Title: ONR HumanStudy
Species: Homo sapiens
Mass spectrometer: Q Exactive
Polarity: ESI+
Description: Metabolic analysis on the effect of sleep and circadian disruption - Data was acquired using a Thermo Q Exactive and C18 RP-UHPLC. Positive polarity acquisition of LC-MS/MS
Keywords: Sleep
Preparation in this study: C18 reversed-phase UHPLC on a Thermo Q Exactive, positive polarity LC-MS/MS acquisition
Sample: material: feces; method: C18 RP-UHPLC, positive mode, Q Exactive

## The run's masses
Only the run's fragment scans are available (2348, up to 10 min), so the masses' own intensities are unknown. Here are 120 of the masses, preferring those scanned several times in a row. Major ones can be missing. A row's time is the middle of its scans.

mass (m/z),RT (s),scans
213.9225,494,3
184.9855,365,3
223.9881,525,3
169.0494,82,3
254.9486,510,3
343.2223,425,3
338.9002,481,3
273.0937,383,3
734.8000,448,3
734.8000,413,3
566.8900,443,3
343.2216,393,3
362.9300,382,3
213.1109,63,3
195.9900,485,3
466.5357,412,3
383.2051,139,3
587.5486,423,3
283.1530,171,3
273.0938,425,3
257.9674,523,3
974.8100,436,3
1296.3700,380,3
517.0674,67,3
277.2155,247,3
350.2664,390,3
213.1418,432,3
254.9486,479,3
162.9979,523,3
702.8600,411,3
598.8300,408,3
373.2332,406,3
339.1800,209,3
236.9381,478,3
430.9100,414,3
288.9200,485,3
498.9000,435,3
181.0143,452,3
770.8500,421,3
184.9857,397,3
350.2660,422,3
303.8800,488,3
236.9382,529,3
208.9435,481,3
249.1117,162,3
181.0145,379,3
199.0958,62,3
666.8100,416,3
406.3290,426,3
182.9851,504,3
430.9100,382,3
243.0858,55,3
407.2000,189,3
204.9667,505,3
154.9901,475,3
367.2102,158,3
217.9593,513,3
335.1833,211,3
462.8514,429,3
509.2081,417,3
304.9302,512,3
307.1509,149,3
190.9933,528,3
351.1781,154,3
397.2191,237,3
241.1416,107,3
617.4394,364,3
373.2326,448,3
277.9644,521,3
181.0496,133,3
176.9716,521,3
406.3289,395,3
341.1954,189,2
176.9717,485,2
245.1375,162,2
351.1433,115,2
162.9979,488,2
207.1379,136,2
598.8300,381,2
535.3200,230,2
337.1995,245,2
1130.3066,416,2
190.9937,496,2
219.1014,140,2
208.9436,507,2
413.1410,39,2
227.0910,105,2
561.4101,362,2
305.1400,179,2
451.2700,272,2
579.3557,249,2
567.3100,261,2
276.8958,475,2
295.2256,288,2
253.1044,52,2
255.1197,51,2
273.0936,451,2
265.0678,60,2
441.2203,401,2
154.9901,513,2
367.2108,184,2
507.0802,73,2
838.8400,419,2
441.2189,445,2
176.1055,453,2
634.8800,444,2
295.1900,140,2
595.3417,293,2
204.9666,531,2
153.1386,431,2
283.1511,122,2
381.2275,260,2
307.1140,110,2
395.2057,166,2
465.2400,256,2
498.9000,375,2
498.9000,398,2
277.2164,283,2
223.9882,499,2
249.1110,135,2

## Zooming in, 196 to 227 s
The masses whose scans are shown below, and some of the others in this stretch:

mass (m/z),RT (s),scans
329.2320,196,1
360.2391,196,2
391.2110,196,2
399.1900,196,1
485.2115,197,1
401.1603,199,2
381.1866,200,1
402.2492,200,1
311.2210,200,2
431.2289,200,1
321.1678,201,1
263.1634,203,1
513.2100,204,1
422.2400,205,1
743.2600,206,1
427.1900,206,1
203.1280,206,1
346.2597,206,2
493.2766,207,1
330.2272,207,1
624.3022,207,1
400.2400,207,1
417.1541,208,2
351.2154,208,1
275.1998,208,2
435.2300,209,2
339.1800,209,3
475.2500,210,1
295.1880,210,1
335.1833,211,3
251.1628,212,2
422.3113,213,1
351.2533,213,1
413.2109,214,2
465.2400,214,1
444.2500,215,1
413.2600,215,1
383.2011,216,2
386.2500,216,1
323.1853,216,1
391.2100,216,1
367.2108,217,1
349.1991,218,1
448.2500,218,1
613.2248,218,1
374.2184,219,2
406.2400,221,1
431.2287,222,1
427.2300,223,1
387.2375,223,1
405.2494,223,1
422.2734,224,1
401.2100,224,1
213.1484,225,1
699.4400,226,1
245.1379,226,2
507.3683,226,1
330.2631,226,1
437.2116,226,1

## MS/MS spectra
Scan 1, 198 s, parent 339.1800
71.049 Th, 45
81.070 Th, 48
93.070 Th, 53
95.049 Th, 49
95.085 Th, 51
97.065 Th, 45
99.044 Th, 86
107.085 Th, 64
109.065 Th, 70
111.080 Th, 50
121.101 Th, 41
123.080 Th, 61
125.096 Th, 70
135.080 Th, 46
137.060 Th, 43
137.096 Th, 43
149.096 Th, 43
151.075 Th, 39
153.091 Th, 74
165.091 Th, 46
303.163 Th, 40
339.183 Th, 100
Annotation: C18H27O6+; most likely C18H26O6 as [M+H]+. No structure assigned. A better scan would help confirm this.
Peak formulas, by exact mass: m/z 339.183 C18H27O6+ precursor | m/z 165.091 C10H13O2+ | m/z 153.091 C9H13O2+ | m/z 151.075 C9H11O2+ | m/z 149.096 C10H13O+ | m/z 137.096 C9H13O+ | m/z 137.060 C8H9O2+ | m/z 111.080 C7H11O+ | m/z 109.065 C7H9O+ | m/z 107.085 C8H11+ | m/z 99.044 C5H7O2+ | m/z 97.065 C6H9O+ | m/z 95.085 C7H11+ | m/z 95.049 C6H7O+ | m/z 93.070 C7H9+ | m/z 81.070 C6H9+ | m/z 71.049 C4H7O+

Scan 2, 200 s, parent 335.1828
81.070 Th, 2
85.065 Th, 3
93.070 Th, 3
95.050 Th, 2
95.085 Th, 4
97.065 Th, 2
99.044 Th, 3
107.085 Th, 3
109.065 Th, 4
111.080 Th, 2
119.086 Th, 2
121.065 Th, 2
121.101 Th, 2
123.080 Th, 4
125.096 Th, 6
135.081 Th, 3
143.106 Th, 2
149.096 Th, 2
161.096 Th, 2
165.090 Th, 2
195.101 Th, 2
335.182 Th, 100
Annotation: C17H28NaO5+; most likely C17H28O5 as [M+Na]+. No structure assigned. A better scan would help confirm this.
Peak formulas, by exact mass: m/z 335.182 C17H28NaO5+ precursor | m/z 165.090 C10H13O2+ | m/z 161.096 C11H13O+ | m/z 149.096 C10H13O+ | m/z 143.106 C8H15O2+ | m/z 121.065 C8H9O+ | m/z 119.086 C9H11+ | m/z 111.080 C7H11O+ | m/z 109.065 C7H9O+ | m/z 107.085 C8H11+ | m/z 99.044 C5H7O2+ | m/z 97.065 C6H9O+ | m/z 95.085 C7H11+ | m/z 95.050 C6H7O+ | m/z 93.070 C7H9+ | m/z 85.065 C5H9O+ | m/z 81.070 C6H9+

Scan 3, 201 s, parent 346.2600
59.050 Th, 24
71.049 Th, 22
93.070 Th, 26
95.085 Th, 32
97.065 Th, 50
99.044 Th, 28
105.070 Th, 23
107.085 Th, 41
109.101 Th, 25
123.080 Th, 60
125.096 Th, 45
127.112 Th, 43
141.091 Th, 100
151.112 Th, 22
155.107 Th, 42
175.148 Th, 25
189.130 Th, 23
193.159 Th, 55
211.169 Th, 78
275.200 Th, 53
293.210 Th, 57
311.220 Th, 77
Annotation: Ion formula probably C18H36NO5+.
Peak formulas, by exact mass: m/z 311.220 C18H31O4+ | m/z 293.210 C18H29O3+ | m/z 275.200 C18H27O2+ | m/z 211.169 C13H23O2+ | m/z 175.148 C13H19+ | m/z 155.107 C9H15O2+ | m/z 151.112 C10H15O+ | m/z 141.091 C8H13O2+ | m/z 127.112 C8H15O+ | m/z 109.101 C8H13+ | m/z 107.085 C8H11+ | m/z 105.070 C8H9+ | m/z 99.044 C5H7O2+ | m/z 97.065 C6H9O+ | m/z 95.085 C7H11+ | m/z 93.070 C7H9+ | m/z 71.049 C4H7O+ | m/z 59.050 C3H7O+

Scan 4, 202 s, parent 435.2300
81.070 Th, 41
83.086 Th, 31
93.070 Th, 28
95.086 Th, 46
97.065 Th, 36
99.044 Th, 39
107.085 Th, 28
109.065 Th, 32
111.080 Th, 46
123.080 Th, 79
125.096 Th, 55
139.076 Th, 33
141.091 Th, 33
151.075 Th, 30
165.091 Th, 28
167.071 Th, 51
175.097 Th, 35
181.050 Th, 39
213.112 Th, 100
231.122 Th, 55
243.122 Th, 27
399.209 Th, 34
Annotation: Losses from the precursor: 2 H2O to 399.209. By mass alone: 83.086 C6H11+. Formula: undetermined. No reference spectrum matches.

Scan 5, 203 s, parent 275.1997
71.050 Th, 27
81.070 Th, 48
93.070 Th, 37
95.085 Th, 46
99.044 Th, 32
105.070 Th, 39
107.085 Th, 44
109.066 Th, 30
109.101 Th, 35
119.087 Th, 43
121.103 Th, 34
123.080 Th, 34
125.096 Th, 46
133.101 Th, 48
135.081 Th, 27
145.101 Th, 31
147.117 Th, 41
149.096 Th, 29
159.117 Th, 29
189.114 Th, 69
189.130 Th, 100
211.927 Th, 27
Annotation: By mass alone: 147.117 C11H15+, 145.101 C11H13+, 109.066 C7H9O+, 81.070 C6H9+. Formula: undetermined. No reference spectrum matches.

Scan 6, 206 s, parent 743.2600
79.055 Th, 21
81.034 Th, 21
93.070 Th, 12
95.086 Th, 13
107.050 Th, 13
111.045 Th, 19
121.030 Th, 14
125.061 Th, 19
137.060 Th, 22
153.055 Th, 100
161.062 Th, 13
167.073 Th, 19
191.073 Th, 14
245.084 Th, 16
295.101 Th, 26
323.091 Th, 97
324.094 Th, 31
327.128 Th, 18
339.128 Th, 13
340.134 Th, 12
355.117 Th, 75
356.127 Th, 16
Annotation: By mass alone: 125.061 C7H9O2+, 111.045 C6H7O2+, 95.086 C7H11+, 93.070 C7H9+, 79.055 C6H7+. Formula candidates: C34H47O16S+, score 0.19. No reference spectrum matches.

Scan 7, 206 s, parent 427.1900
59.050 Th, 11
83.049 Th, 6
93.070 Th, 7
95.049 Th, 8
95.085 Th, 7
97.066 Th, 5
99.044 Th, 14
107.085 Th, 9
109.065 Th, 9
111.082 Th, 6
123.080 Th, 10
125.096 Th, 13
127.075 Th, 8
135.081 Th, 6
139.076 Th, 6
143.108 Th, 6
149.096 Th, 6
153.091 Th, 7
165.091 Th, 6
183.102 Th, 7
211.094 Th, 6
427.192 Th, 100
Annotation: By mass alone: 111.082 C7H11O+, 59.050 C3H7O+. Formula candidates: C28H27O4+, score 0.15. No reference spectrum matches.

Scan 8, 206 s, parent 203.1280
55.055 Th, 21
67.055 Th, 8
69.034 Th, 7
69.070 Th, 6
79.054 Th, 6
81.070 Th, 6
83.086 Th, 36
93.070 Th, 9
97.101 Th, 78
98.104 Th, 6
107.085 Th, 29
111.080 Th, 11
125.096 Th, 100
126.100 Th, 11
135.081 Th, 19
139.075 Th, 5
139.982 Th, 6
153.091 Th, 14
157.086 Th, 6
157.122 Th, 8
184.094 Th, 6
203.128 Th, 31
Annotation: Tentatively COC(=O)CCCCCCCC(=O)O (C10H18O4, [M+H]+).
Structure candidates for C10H18O4 [M+H]+, most likely first: COC(=O)CCCCCCCC(=O)O 0.65 | Sebacic acid, O=C(O)CCCCCCCCC(=O)O 0.09 | other 0.26
Peak formulas, by exact mass: m/z 203.128 C10H19O4+ precursor | m/z 157.122 C9H17O2+ | m/z 157.086 C8H13O3+ | m/z 153.091 C9H13O2+ | m/z 139.075 C8H11O2+ | m/z 111.080 C7H11O+ | m/z 107.085 C8H11+ | m/z 97.101 C7H13+ | m/z 93.070 C7H9+ | m/z 83.086 C6H11+ | m/z 81.070 C6H9+ | m/z 79.054 C6H7+ | m/z 69.070 C5H9+ | m/z 69.034 C4H5O+ | m/z 67.055 C5H7+ | m/z 55.055 C4H7+

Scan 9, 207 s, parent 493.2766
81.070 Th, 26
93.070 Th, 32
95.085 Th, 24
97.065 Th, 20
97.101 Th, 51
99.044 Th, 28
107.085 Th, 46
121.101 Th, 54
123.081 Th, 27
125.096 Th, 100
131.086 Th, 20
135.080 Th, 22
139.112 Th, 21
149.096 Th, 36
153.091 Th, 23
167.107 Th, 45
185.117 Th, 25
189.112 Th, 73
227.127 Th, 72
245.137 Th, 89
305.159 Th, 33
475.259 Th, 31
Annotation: By mass alone: 131.086 C10H11+, 97.101 C7H13+. Formula candidates: C27H41O8+, score 0.11. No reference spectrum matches.

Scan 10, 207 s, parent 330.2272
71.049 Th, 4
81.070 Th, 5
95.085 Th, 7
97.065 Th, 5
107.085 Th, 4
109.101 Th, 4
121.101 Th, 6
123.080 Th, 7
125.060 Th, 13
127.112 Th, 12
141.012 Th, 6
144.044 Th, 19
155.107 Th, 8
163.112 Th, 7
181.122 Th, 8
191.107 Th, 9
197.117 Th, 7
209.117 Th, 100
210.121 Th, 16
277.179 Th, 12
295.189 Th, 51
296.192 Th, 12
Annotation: Appears at about the same time as scan 2, and the two masses fit one molecule, C17H28O5, as [M+Na]+ there and [M+NH4]+ here. The ion is then C17H32NO5+.

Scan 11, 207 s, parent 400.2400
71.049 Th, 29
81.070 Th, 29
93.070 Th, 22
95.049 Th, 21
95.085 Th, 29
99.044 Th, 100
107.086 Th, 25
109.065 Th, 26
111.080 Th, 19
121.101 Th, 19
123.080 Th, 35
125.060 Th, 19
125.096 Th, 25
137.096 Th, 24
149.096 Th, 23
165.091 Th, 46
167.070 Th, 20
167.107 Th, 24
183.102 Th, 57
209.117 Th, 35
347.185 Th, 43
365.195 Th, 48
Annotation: Formula: undetermined. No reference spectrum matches.

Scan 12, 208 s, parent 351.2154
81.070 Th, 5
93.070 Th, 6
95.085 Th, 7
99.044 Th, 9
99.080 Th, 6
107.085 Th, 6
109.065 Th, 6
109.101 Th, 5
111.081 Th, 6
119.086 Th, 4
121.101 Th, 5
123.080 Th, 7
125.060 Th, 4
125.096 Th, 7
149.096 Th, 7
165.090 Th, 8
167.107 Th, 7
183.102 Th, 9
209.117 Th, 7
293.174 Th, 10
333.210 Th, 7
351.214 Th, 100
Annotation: Composition C20H31O5+; not identified further. A better scan would help confirm this.
Peak formulas, by exact mass: m/z 351.214 C20H31O5+ precursor | m/z 293.174 C17H25O4+ | m/z 209.117 C12H17O3+ | m/z 183.102 C10H15O3+ | m/z 167.107 C10H15O2+ | m/z 165.090 C10H13O2+ | m/z 149.096 C10H13O+ | m/z 125.060 C7H9O2+ | m/z 119.086 C9H11+ | m/z 111.081 C7H11O+ | m/z 109.101 C8H13+ | m/z 109.065 C7H9O+ | m/z 107.085 C8H11+ | m/z 99.080 C6H11O+ | m/z 99.044 C5H7O2+ | m/z 95.085 C7H11+ | m/z 93.070 C7H9+ | m/z 81.070 C6H9+

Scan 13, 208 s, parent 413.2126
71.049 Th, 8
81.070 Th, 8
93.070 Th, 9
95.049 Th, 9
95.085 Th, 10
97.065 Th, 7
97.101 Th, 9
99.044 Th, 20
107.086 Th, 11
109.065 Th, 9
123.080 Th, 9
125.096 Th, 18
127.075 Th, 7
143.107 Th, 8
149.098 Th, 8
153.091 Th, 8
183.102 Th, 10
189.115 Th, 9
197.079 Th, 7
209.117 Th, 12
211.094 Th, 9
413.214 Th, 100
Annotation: C19H34NaO8+; most likely C19H34O8 as [M+Na]+. No structure assigned. A better scan would help confirm this.
Peak formulas, by exact mass: m/z 413.214 C19H34NaO8+ precursor | m/z 209.117 C12H17O3+ | m/z 183.102 C10H15O3+ | m/z 153.091 C9H13O2+ | m/z 143.107 C8H15O2+ | m/z 127.075 C7H11O2+ | m/z 109.065 C7H9O+ | m/z 107.086 C8H11+ | m/z 99.044 C5H7O2+ | m/z 97.101 C7H13+ | m/z 97.065 C6H9O+ | m/z 95.085 C7H11+ | m/z 95.049 C6H7O+ | m/z 93.070 C7H9+ | m/z 81.070 C6H9+ | m/z 71.049 C4H7O+

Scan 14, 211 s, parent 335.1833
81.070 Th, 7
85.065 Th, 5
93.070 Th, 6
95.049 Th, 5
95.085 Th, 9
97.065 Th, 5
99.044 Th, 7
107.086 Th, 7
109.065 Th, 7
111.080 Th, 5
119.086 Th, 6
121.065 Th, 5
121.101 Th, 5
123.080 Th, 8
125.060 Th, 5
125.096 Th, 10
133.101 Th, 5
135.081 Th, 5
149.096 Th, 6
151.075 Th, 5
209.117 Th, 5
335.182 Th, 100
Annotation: C17H28NaO5+; most likely C17H28O5 as [M+Na]+. No structure assigned. A better scan would help confirm this.
Peak formulas, by exact mass: m/z 335.182 C17H28NaO5+ precursor | m/z 209.117 C12H17O3+ | m/z 151.075 C9H11O2+ | m/z 149.096 C10H13O+ | m/z 133.101 C10H13+ | m/z 125.060 C7H9O2+ | m/z 121.065 C8H9O+ | m/z 119.086 C9H11+ | m/z 111.080 C7H11O+ | m/z 109.065 C7H9O+ | m/z 107.086 C8H11+ | m/z 99.044 C5H7O2+ | m/z 97.065 C6H9O+ | m/z 95.085 C7H11+ | m/z 95.049 C6H7O+ | m/z 93.070 C7H9+ | m/z 85.065 C5H9O+ | m/z 81.070 C6H9+

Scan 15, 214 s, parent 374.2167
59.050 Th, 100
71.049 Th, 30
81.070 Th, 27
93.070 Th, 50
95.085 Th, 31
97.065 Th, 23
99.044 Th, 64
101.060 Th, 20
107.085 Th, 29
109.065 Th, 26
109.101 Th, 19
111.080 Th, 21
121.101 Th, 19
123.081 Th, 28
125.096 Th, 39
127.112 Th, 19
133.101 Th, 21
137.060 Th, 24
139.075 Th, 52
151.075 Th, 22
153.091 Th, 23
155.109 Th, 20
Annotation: Formula candidates: C18H32NO7+, score 0.75. The first would be C18H28O7 as [M+NH4]+. Assuming C18H32NO7+: fragments: 153.091 C9H13O2+, 151.075 C9H11O2+, 139.075 C8H11O2+, 137.060 C8H9O2+, 133.101 C10H13+, 127.112 C8H15O+, 111.080 C7H11O+, 109.101 C8H13+, 109.065 C7H9O+, 107.085 C8H11+, 101.060 C5H9O2+, 99.044 C5H7O2+, 97.065 C6H9O+, 95.085 C7H11+, 93.070 C7H9+, 81.070 C6H9+, 71.049 C4H7O+, 59.050 C3H7O+. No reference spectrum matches.

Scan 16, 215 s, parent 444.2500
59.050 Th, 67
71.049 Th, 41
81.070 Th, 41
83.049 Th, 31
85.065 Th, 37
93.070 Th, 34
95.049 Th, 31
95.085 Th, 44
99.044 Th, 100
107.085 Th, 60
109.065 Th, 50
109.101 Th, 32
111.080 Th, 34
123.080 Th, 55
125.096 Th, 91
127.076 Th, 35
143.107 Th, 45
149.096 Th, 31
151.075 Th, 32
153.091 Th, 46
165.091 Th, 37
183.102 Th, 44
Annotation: By mass alone: 59.050 C3H7O+. Formula candidates: C22H39NO6P+, score 0.22; C24H34N3O5+, score 0.15. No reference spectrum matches.

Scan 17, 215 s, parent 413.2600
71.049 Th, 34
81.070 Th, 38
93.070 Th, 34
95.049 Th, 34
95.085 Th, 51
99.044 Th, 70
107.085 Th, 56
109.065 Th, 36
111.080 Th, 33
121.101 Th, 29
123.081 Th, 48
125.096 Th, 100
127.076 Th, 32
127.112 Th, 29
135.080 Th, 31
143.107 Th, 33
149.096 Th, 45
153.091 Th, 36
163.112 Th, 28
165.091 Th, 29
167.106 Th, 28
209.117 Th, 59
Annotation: Formula: undetermined. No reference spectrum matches.

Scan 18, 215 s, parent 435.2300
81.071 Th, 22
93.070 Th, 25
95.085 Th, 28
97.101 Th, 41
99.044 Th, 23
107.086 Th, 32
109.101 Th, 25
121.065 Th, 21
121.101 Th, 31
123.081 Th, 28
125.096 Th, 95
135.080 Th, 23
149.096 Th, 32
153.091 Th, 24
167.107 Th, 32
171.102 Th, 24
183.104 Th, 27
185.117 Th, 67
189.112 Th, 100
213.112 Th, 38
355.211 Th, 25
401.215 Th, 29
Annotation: Ion formula probably C22H36NaO7+. This ion alone may not settle the call.
Peak formulas, by exact mass: m/z 213.112 C11H17O4+ | m/z 189.112 C9H17O4+ | m/z 185.117 C10H17O3+ | m/z 171.102 C9H15O3+ | m/z 167.107 C10H15O2+ | m/z 153.091 C9H13O2+ | m/z 149.096 C10H13O+ | m/z 121.065 C8H9O+ | m/z 109.101 C8H13+ | m/z 107.086 C8H11+ | m/z 99.044 C5H7O2+ | m/z 97.101 C7H13+ | m/z 95.085 C7H11+ | m/z 93.070 C7H9+ | m/z 81.071 C6H9+

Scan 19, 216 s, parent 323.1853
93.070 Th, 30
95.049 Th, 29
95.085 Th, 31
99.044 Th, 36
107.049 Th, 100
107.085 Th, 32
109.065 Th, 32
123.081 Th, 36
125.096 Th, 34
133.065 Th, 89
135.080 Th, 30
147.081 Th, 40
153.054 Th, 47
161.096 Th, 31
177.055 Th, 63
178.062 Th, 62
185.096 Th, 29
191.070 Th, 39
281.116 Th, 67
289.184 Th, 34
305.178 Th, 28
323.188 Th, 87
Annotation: C18H27O5+; most likely C18H26O5 as [M+H]+. No structure assigned.
Peak formulas, by exact mass: m/z 323.188 C18H27O5+ precursor | m/z 191.070 C11H11O3+ | m/z 177.055 C10H9O3+ | m/z 161.096 C11H13O+ | m/z 153.054 C8H9O3+ | m/z 147.081 C10H11O+ | m/z 133.065 C9H9O+ | m/z 109.065 C7H9O+ | m/z 107.085 C8H11+ | m/z 107.049 C7H7O+ | m/z 99.044 C5H7O2+ | m/z 95.085 C7H11+ | m/z 95.049 C6H7O+ | m/z 93.070 C7H9+

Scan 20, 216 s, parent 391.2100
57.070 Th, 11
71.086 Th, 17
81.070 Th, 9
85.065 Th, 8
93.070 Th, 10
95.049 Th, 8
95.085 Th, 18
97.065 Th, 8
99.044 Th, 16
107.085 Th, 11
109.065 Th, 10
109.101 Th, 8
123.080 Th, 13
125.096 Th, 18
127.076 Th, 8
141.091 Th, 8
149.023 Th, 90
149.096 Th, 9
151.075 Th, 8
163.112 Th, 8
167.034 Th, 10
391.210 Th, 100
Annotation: Ion formula probably C20H32NaO6+.
Peak formulas, by exact mass: m/z 391.210 C20H32NaO6+ precursor | m/z 167.034 C8H7O4+ | m/z 163.112 C11H15O+ | m/z 151.075 C9H11O2+ | m/z 149.096 C10H13O+ | m/z 149.023 C8H5O3+ | m/z 141.091 C8H13O2+ | m/z 127.076 C7H11O2+ | m/z 109.101 C8H13+ | m/z 109.065 C7H9O+ | m/z 107.085 C8H11+ | m/z 99.044 C5H7O2+ | m/z 97.065 C6H9O+ | m/z 95.085 C7H11+ | m/z 95.049 C6H7O+ | m/z 93.070 C7H9+ | m/z 85.065 C5H9O+ | m/z 81.070 C6H9+ | m/z 71.086 C5H11+ | m/z 57.070 C4H9+

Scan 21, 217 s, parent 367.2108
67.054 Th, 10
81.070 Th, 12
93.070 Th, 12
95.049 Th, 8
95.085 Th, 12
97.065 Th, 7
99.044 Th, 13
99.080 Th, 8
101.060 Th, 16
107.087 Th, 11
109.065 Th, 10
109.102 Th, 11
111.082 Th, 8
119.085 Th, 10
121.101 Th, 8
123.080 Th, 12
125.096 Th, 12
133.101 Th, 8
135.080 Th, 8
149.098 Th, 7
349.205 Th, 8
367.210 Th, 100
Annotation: Ion formula probably C20H31O6+.
Peak formulas, by exact mass: m/z 367.210 C20H31O6+ precursor | m/z 133.101 C10H13+ | m/z 119.085 C9H11+ | m/z 111.082 C7H11O+ | m/z 109.102 C8H13+ | m/z 109.065 C7H9O+ | m/z 107.087 C8H11+ | m/z 101.060 C5H9O2+ | m/z 99.080 C6H11O+ | m/z 99.044 C5H7O2+ | m/z 97.065 C6H9O+ | m/z 95.085 C7H11+ | m/z 95.049 C6H7O+ | m/z 93.070 C7H9+ | m/z 81.070 C6H9+ | m/z 67.054 C5H7+

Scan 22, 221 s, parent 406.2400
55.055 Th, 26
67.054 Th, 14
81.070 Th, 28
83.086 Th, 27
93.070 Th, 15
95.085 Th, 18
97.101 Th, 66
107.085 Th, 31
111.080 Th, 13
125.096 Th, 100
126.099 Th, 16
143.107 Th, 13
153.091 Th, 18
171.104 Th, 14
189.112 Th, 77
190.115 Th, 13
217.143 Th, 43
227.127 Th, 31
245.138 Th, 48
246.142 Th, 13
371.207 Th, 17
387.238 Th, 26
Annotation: By mass alone: 97.101 C7H13+, 83.086 C6H11+, 67.054 C5H7+, 55.055 C4H7+. Formula: undetermined. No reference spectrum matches.

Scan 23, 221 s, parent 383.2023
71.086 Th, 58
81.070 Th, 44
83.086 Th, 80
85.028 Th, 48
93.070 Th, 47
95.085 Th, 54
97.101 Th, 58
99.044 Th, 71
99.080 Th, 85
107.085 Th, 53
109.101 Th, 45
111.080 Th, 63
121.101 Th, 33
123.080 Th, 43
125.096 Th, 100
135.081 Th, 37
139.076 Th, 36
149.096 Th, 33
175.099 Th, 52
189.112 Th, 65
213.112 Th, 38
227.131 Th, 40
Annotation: By mass alone: 97.101 C7H13+, 83.086 C6H11+, 71.086 C5H11+. Formula: undetermined. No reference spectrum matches.

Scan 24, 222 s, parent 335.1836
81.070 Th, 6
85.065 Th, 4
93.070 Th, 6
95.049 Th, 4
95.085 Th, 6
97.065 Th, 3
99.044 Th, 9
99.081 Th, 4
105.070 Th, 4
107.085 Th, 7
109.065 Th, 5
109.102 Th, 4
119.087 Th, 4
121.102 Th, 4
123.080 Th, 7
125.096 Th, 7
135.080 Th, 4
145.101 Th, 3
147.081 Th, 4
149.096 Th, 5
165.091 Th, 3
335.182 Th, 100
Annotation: C17H28NaO5+; most likely C17H28O5 as [M+Na]+. No structure assigned.
Peak formulas, by exact mass: m/z 335.182 C17H28NaO5+ precursor | m/z 165.091 C10H13O2+ | m/z 149.096 C10H13O+ | m/z 147.081 C10H11O+ | m/z 145.101 C11H13+ | m/z 119.087 C9H11+ | m/z 109.102 C8H13+ | m/z 109.065 C7H9O+ | m/z 107.085 C8H11+ | m/z 105.070 C8H9+ | m/z 99.081 C6H11O+ | m/z 99.044 C5H7O2+ | m/z 97.065 C6H9O+ | m/z 95.085 C7H11+ | m/z 95.049 C6H7O+ | m/z 93.070 C7H9+ | m/z 85.065 C5H9O+ | m/z 81.070 C6H9+

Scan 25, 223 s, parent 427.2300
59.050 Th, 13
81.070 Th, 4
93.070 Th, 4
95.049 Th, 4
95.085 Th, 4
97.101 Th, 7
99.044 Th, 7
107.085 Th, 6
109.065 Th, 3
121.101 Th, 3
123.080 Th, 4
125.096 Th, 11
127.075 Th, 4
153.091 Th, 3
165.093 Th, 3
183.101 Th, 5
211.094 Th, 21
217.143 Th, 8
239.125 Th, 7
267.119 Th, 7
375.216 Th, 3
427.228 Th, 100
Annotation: Ion formula probably C20H36NaO8+.
Peak formulas, by exact mass: m/z 427.228 C20H36NaO8+ precursor | m/z 267.119 C12H20NaO5+ | m/z 217.143 C11H21O4+ | m/z 211.094 C9H16NaO4+ | m/z 153.091 C9H13O2+ | m/z 127.075 C7H11O2+ | m/z 109.065 C7H9O+ | m/z 107.085 C8H11+ | m/z 99.044 C5H7O2+ | m/z 97.101 C7H13+ | m/z 95.085 C7H11+ | m/z 95.049 C6H7O+ | m/z 93.070 C7H9+ | m/z 81.070 C6H9+ | m/z 59.050 C3H7O+

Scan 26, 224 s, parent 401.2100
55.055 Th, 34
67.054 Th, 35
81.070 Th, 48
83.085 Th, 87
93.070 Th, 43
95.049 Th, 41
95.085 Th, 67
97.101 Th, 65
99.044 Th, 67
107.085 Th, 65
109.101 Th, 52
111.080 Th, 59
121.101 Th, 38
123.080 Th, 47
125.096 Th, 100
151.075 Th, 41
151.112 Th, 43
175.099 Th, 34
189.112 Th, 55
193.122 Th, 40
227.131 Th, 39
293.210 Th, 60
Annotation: By mass alone: 97.101 C7H13+, 83.085 C6H11+, 67.054 C5H7+, 55.055 C4H7+. Formula candidates: C19H33N2O5S+, score 0.08. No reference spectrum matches.

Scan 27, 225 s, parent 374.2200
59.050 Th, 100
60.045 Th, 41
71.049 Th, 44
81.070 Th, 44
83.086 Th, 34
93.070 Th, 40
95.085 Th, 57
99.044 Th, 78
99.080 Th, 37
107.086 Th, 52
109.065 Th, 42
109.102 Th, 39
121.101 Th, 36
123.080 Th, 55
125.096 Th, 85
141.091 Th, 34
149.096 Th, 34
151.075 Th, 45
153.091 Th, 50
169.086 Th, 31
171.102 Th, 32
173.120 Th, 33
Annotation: By mass alone: 109.102 C8H13+, 83.086 C6H11+, 60.045 C2H6NO+, 59.050 C3H7O+. Formula candidates: C18H32NO7+, score 0.12. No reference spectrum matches.

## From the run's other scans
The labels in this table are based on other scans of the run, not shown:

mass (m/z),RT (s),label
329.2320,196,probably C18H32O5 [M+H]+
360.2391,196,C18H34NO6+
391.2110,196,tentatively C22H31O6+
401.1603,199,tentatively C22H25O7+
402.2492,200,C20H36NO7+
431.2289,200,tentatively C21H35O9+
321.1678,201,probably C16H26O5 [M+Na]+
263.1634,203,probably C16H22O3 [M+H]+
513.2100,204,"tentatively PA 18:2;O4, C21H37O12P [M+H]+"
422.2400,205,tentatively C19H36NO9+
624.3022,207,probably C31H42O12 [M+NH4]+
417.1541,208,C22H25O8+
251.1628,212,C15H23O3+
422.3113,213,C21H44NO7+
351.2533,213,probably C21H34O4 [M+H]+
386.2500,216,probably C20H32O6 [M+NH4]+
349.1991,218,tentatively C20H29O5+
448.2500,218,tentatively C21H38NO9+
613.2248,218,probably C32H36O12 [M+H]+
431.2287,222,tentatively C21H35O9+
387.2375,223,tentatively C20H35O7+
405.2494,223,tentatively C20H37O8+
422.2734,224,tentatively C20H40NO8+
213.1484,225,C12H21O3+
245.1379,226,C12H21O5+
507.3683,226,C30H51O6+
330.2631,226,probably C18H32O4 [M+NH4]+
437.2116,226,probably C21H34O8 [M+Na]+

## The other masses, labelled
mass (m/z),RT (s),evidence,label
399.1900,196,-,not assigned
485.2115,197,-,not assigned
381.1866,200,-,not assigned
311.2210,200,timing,probably [M+H-H2O]+ of the molecule that gives 329.2320 (C18H32O5)
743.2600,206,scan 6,not assigned
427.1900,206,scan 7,not assigned
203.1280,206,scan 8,"tentatively COC(=O)CCCCCCCC(=O)O, C10H18O4 [M+H]+"
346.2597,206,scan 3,tentatively C18H36NO5+
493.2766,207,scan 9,not assigned
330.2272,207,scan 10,probably C17H28O5 [M+NH4]+ (the spectrum may be mixed)
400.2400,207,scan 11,not assigned
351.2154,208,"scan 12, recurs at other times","probably C20H31O5+ (perhaps background, or a peak's tail)"
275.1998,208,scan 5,not assigned
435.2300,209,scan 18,tentatively C22H36NaO7+
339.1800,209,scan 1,probably C18H26O6 [M+H]+
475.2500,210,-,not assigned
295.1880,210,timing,probably [M+H-H2O]+ of the molecule that gives 330.2272 (C17H28O5)
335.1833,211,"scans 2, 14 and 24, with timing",probably [M+Na]+ of the molecule that gives 330.2272 (C17H28O5)
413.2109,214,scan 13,probably C19H34O8 [M+Na]+
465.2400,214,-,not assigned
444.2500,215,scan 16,not assigned
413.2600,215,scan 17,not assigned
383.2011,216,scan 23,not assigned
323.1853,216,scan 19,probably C18H26O5 [M+H]+
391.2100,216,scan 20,tentatively C20H32NaO6+
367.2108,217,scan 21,tentatively C20H31O6+
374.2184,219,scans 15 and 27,not assigned
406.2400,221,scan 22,not assigned
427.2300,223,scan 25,tentatively C20H36NaO8+
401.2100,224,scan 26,not assigned
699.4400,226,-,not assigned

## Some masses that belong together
- At 196 s, 2 masses probably come from one molecule, C18H32O5: 329.2320 [M+H]+ and 311.2210 [M+H-H2O]+.
- At 207 s, 3 masses probably come from one molecule, C17H28O5: 330.2272 [M+NH4]+, 335.1833 [M+Na]+ and 295.1880 [M+H-H2O]+.